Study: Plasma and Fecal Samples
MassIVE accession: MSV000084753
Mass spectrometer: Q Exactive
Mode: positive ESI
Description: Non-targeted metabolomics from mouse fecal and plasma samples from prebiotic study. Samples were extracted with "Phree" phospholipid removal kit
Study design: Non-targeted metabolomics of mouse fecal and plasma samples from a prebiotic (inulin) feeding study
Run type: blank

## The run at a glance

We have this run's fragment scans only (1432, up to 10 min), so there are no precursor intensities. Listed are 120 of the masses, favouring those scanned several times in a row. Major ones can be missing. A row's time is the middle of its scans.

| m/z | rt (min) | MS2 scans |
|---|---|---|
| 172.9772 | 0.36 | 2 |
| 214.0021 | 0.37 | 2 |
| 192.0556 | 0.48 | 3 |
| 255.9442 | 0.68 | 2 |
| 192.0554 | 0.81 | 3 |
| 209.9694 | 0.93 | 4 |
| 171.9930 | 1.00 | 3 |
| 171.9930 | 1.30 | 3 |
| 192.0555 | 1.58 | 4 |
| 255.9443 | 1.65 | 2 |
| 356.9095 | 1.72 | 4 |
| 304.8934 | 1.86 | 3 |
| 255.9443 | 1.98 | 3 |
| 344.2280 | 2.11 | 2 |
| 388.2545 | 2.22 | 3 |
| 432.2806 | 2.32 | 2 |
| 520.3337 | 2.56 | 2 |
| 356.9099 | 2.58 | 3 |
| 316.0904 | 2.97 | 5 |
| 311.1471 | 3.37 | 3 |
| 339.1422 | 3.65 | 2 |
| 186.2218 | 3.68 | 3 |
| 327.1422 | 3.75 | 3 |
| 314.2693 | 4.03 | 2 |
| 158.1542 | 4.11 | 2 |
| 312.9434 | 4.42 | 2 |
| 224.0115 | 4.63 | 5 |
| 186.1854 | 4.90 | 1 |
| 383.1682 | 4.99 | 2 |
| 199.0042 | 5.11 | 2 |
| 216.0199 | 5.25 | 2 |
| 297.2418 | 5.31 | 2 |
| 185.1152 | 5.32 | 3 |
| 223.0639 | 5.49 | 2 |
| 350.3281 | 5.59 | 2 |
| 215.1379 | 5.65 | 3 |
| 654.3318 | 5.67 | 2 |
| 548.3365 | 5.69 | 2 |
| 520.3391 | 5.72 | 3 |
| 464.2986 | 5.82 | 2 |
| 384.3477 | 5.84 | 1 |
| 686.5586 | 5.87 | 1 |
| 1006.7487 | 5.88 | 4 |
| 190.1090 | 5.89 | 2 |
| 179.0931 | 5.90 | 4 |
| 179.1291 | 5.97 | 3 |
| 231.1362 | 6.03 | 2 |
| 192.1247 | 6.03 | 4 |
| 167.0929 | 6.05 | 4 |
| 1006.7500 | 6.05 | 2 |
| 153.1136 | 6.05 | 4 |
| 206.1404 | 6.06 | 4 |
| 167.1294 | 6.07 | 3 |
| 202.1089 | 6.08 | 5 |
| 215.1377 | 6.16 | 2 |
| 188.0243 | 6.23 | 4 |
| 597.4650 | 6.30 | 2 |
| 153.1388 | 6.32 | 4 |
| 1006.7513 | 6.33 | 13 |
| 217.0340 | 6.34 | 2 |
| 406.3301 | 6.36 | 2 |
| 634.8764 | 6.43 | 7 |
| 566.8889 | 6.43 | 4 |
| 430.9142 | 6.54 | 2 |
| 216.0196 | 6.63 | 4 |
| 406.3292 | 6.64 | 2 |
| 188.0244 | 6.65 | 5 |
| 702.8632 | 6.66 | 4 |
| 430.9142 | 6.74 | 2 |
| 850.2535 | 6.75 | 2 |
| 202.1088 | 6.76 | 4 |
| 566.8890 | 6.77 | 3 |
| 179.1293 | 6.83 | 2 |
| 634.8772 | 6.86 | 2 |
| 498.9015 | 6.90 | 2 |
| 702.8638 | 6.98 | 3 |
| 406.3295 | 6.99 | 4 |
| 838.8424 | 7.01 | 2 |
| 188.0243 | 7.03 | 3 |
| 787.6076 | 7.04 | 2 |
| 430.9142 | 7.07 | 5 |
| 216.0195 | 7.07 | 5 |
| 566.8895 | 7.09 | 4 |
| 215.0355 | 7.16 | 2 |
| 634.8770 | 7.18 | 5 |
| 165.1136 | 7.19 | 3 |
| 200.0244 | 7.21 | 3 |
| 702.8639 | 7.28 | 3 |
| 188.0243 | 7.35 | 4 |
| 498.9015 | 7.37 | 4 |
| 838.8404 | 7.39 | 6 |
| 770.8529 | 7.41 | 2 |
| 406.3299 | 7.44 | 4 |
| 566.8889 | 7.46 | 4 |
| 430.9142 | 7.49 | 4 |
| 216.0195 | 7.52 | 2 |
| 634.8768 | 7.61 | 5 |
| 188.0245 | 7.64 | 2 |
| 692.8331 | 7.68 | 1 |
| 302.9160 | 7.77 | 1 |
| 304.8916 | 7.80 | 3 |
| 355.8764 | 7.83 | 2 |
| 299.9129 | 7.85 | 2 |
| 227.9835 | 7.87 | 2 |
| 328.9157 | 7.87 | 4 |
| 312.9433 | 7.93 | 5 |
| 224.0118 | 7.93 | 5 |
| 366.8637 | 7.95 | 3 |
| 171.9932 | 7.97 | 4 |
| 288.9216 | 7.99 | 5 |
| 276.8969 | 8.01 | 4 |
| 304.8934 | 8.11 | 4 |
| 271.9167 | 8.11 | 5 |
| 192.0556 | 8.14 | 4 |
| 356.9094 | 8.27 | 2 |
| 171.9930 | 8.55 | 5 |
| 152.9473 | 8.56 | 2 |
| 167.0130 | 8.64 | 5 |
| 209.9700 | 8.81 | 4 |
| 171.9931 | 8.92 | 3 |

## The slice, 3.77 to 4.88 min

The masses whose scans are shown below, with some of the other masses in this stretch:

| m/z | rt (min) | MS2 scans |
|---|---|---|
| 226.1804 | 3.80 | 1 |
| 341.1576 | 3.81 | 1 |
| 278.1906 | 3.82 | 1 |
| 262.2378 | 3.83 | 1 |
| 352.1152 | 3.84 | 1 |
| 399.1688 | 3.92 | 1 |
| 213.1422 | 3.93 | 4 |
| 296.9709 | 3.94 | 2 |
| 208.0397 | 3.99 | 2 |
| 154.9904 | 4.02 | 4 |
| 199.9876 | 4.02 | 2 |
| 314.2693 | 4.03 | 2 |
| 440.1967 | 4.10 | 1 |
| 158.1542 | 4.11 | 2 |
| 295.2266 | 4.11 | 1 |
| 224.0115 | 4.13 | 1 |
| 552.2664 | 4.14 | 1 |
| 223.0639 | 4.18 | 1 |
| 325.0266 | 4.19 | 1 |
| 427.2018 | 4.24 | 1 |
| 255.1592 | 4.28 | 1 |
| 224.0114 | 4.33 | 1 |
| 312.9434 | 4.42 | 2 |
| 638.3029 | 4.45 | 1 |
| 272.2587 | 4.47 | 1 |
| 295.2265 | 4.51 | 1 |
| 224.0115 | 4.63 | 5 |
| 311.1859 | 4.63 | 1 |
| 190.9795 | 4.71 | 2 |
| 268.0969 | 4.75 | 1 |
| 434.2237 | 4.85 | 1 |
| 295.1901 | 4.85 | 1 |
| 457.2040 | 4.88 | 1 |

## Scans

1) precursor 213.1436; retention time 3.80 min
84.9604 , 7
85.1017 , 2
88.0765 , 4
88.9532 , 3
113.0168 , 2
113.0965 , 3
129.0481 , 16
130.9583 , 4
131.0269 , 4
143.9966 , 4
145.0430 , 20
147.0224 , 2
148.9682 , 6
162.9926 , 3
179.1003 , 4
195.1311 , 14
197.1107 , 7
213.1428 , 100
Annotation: No formula scored well. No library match.

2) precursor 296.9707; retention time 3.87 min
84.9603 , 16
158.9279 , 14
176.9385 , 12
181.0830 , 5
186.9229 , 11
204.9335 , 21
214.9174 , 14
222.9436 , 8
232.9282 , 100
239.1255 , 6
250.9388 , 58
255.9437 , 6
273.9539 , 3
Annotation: Reads as inorganic or metal-containing ion.

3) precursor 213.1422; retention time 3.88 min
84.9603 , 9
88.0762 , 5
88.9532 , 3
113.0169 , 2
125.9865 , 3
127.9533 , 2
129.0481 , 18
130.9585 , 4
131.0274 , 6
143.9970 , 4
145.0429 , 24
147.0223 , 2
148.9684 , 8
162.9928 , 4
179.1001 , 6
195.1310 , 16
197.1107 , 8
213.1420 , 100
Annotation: Precursor loses H2O to 195.1310. No formula scored well. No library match.

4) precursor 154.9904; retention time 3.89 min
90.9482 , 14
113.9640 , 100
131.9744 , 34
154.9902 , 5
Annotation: Reads as inorganic or metal-containing ion.

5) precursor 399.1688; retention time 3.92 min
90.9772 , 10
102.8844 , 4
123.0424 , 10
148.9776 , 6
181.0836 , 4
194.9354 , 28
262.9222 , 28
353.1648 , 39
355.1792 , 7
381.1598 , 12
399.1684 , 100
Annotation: Precursor loses H2O to 381.1598, CO2 to 355.1792, CH2O2 to 353.1648. No formula scored well. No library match.

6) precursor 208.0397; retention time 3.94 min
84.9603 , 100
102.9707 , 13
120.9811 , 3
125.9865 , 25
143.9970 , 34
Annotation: Probably not a sample metabolite as such: calcium adduct ion, CaC7H10N3O2+.

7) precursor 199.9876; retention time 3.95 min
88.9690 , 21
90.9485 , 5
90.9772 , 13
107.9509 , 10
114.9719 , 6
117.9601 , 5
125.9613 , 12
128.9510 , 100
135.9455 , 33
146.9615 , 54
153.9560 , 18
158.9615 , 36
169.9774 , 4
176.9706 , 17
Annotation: Reads as inorganic or metal-containing ion.

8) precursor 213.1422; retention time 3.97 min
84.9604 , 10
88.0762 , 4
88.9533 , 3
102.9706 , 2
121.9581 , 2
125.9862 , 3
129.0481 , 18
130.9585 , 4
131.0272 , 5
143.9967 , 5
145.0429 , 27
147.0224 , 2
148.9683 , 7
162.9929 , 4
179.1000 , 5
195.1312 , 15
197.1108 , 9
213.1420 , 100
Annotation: Precursor loses H2O to 195.1312. No formula scored well. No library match.

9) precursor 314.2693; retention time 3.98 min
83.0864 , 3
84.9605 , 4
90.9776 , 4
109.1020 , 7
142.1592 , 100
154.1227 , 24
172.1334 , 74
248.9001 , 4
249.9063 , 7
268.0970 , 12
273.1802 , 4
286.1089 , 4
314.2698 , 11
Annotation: Composition C18H36NO3+; not identified further.
Peak formulas, by exact mass: 109.1020 = C8H13+ | 142.1592 = C9H20N+ (C9H16O3 lost) | 154.1227 = C9H16NO+ (C9H20O2 lost) | 172.1334 = C9H18NO2+ (C9H18O lost) | 314.2698 = precursor

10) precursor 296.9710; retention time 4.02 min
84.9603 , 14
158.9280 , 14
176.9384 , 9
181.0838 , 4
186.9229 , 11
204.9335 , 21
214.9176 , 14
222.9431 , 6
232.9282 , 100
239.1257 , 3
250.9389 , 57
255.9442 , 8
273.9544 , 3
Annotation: Reads as inorganic or metal-containing ion.

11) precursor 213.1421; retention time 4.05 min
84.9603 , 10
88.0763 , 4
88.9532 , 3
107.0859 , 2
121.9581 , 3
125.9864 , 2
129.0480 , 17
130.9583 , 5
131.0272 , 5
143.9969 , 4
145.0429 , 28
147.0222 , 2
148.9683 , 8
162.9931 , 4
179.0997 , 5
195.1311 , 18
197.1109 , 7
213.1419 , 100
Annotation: Precursor loses H2O to 195.1311. No formula scored well. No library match.

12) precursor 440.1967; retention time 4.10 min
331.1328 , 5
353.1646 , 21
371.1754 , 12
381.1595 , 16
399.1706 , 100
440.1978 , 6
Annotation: No formula scored well. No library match.

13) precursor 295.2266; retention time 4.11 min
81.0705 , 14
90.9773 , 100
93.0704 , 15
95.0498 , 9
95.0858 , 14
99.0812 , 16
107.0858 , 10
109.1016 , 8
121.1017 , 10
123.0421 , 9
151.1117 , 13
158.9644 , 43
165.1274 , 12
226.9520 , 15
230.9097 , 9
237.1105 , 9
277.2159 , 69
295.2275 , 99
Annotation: Ion C18H31O3+, likely [M+H]+ of C18H30O3; structure open.

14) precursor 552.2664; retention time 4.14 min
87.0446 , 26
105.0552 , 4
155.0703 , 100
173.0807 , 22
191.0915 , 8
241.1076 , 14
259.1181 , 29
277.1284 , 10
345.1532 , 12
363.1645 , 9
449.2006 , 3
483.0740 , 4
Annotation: Likely CC(O)CC(=O)OC(C)CC(=O)OC(C)CC(=O)OC(C)CC(=O)OC(C)CC(=O)OC(C)CC(=O)O (C24H38O13, [M+NH4]+). Class: Carboxylic acids and derivatives.
Peak formulas, by exact mass: 87.0446 = C4H7O2+ | 105.0552 = C4H9O3+ | 155.0703 = C8H11O3+ | 173.0807 = C8H13O4+ | 191.0915 = C8H15O5+ | 241.1076 = C12H17O5+ | 259.1181 = C12H19O6+ | 277.1284 = C12H21O7+
Candidates for C24H38O13 [M+NH4]+, with the chance of each: CC(O)CC(=O)OC(C)CC(=O)OC(C)CC(=O)OC(C)CC(=O)OC(C)CC(=O)OC(C)CC(=O)O, p=0.76 | other, p=0.24

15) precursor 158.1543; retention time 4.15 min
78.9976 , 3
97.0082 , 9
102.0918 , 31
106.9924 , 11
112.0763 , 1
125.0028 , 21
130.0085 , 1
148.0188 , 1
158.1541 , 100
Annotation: Ion C9H20NO+, likely [M+H]+ of C9H19NO; structure open.

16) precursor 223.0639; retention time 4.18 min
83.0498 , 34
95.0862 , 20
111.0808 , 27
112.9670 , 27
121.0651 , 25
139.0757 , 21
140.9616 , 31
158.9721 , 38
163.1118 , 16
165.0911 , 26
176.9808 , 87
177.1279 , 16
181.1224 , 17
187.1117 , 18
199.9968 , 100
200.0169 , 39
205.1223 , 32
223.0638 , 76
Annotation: No formula scored well. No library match.

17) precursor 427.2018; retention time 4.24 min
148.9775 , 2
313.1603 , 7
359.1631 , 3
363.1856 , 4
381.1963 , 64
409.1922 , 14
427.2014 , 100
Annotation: Precursor loses H2O to 409.1922, CH2O2 to 381.1963. Candidate ion formulas, none certain: C23H33NaO4P+ 0.09. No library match.

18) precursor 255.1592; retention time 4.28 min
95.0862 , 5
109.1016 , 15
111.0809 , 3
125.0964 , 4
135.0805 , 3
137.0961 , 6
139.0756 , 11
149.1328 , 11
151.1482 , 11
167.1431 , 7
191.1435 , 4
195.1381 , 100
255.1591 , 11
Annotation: Composition C14H23O4+; not identified further.
Peak formulas, by exact mass: 95.0862 = C7H11+ (C7H12O4 lost) | 109.1016 = C8H13+ (C6H10O4 lost) | 137.0961 = C9H13O+ (C5H10O3 lost) | 139.0756 = C8H11O2+ (C6H12O2 lost) | 149.1328 = C11H17+ (C3H6O4 lost) | 151.1482 = C11H19+ (C3H4O4 lost) | 167.1431 = C11H19O+ (C3H4O3 lost) | 195.1381 = C12H19O2+ (C2H4O2 lost) | 255.1591 = precursor

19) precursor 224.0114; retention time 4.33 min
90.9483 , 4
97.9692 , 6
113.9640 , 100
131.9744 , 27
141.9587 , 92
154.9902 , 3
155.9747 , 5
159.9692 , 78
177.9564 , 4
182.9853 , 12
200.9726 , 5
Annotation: Reads as inorganic or metal-containing ion.

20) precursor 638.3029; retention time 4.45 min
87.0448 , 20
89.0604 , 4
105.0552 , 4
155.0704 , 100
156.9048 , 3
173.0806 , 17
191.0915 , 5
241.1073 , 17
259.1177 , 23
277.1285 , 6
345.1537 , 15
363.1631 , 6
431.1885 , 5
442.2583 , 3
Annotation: Likely CC(O)CC(=O)OC(C)CC(=O)OC(C)CC(=O)OC(C)CC(=O)OC(C)CC(=O)OC(C)CC(=O)OC(C)CC(=O)O (C28H44O15, [M+NH4]+). Class: Carboxylic acids and derivatives.
Peak formulas, by exact mass: 87.0448 = C4H7O2+ | 155.0704 = C8H11O3+ | 173.0806 = C8H13O4+ | 191.0915 = C8H15O5+ | 241.1073 = C12H17O5+ | 259.1177 = C12H19O6+ | 277.1285 = C12H21O7+ | 345.1537 = C26H19N+•
Candidates for C28H44O15 [M+NH4]+, with the chance of each: CC(O)CC(=O)OC(C)CC(=O)OC(C)CC(=O)OC(C)CC(=O)OC(C)CC(=O)OC(C)CC(=O)OC(C)CC(=O)O, p=0.75 | other, p=0.25

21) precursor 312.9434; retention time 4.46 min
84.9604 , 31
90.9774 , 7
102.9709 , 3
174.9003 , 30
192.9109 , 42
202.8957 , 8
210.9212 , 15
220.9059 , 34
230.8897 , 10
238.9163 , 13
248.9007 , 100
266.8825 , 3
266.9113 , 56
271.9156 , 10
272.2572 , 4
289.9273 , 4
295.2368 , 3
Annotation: Reads as inorganic or metal-containing ion.

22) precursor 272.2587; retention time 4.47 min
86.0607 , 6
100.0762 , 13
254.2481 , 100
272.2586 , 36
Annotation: Ion C16H34NO2+, likely [M+H]+ of C16H33NO2; structure open.
Peak formulas, by exact mass: 86.0607 = C4H8NO+ (C12H26O lost) | 100.0762 = C5H10NO+ (C11H24O lost) | 254.2481 = C16H32NO+ (H2O lost) | 272.2586 = precursor
Candidates for C16H33NO2 [M+H]+, with the chance of each: CCCCCCCCCCCCN1CCOC(O)C1 (in silico), p=0.11 | other, p=0.89

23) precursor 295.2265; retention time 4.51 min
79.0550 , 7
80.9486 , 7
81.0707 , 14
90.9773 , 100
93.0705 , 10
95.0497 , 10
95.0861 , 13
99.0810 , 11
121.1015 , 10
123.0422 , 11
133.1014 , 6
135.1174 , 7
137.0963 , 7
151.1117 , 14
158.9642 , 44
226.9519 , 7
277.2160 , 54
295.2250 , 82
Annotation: Precursor loses H2O to 277.2160. No formula scored well. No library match.

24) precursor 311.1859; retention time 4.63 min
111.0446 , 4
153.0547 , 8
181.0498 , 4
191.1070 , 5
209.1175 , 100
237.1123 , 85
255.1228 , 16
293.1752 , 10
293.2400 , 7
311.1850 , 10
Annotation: Ion C17H27O5+, likely [M+H]+ of C17H26O5; structure open.
Peak formulas, by exact mass: 153.0547 = C8H9O3+ (C9H18O2 lost) | 181.0498 = C9H9O4+ (C8H18O lost) | 191.1070 = C12H15O2+ (C5H12O3 lost) | 209.1175 = C12H17O3+ (C5H10O2 lost) | 237.1123 = C13H17O4+ (C4H10O lost) | 255.1228 = C13H19O5+ (C4H8 lost) | 293.1752 = C17H25O4+ (H2O lost) | 311.1850 = precursor

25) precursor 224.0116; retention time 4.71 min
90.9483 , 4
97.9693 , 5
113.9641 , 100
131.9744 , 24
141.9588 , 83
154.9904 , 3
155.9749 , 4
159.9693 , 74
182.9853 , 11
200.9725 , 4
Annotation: Reads as inorganic or metal-containing ion.

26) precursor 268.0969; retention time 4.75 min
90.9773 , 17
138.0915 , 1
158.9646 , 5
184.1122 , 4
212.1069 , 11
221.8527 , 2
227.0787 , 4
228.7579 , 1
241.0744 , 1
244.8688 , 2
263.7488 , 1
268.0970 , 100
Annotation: Tentative composition C16H14NO3+.

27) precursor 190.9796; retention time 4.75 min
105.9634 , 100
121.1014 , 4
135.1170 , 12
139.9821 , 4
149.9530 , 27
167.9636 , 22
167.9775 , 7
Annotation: Reads as inorganic or metal-containing ion.

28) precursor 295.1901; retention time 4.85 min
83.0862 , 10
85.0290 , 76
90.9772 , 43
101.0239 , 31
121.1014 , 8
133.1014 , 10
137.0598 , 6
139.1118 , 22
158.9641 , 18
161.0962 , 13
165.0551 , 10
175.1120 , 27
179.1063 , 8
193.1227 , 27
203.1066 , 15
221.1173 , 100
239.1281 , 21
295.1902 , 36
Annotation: Ion C17H27O4+, likely [M+H]+ of C17H26O4; structure open.
Peak formulas, by exact mass: 83.0862 = C6H11+ | 85.0290 = C4H5O2+ | 101.0239 = C4H5O3+ (C13H22O lost) | 121.1014 = C9H13+ (C8H14O4 lost) | 133.1014 = C10H13+ (C7H14O4 lost) | 137.0598 = C8H9O2+ (C9H18O2 lost) | 139.1118 = C9H15O+ (C8H12O3 lost) | 161.0962 = C11H13O+ (C6H14O3 lost) | 165.0551 = C9H9O3+ (C8H18O lost) | 175.1120 = C12H15O+ (C5H12O3 lost) | 193.1227 = C12H17O2+ (C5H10O2 lost) | 221.1173 = C13H17O3+ (C4H10O lost) | 239.1281 = C13H19O4+ (C4H8 lost) | 295.1902 = precursor

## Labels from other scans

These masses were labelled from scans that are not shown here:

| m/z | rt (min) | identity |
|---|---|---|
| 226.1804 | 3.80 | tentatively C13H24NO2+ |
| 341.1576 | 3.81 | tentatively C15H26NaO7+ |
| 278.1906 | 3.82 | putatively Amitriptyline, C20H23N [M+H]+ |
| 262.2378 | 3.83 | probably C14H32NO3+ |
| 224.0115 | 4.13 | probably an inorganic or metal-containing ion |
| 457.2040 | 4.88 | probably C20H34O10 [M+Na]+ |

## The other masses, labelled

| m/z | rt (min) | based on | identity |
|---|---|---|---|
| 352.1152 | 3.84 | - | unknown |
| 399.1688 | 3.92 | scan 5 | unknown |
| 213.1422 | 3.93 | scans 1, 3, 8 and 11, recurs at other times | unknown (perhaps background, or a peak's tail) |
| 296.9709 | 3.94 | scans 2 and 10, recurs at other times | probably an inorganic or metal-containing ion (perhaps background, or a peak's tail) |
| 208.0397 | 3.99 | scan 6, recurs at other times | probably a calcium adduct ion (perhaps background, or a peak's tail) |
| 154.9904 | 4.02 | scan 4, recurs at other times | probably an inorganic or metal-containing ion (perhaps background, or a peak's tail) |
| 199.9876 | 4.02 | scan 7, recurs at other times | probably an inorganic or metal-containing ion (perhaps background, or a peak's tail) |
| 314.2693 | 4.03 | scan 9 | C18H36NO3+ |
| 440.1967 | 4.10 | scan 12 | unknown |
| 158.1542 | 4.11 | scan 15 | probably C9H19NO [M+H]+ |
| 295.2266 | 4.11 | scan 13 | probably C18H30O3 [M+H]+ |
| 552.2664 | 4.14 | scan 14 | likely CC(O)CC(=O)OC(C)CC(=O)OC(C)CC(=O)OC(C)CC(=O)OC(C)CC(=O)OC(C)CC(=O)O, C24H38O13 [M+NH4]+, usually a lab contaminant |
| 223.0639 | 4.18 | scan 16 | unknown |
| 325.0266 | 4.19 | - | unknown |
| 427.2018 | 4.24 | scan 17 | unknown |
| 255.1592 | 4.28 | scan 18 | C14H23O4+ |
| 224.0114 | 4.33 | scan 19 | probably an inorganic or metal-containing ion |
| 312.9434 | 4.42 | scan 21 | probably an inorganic or metal-containing ion |
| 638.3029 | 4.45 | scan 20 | likely CC(O)CC(=O)OC(C)CC(=O)OC(C)CC(=O)OC(C)CC(=O)OC(C)CC(=O)OC(C)CC(=O)OC(C)CC(=O)O, C28H44O15 [M+NH4]+, usually a lab contaminant |
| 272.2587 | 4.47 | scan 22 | probably C16H33NO2 [M+H]+ |
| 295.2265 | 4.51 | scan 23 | unknown |
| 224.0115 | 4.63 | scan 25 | probably an inorganic or metal-containing ion |
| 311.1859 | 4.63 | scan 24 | probably C17H26O5 [M+H]+ |
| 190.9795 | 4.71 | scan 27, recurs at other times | probably an inorganic or metal-containing ion (perhaps background, or a peak's tail) |
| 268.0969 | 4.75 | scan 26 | tentatively C16H14NO3+ |
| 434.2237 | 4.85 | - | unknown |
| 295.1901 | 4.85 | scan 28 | probably C17H26O4 [M+H]+ |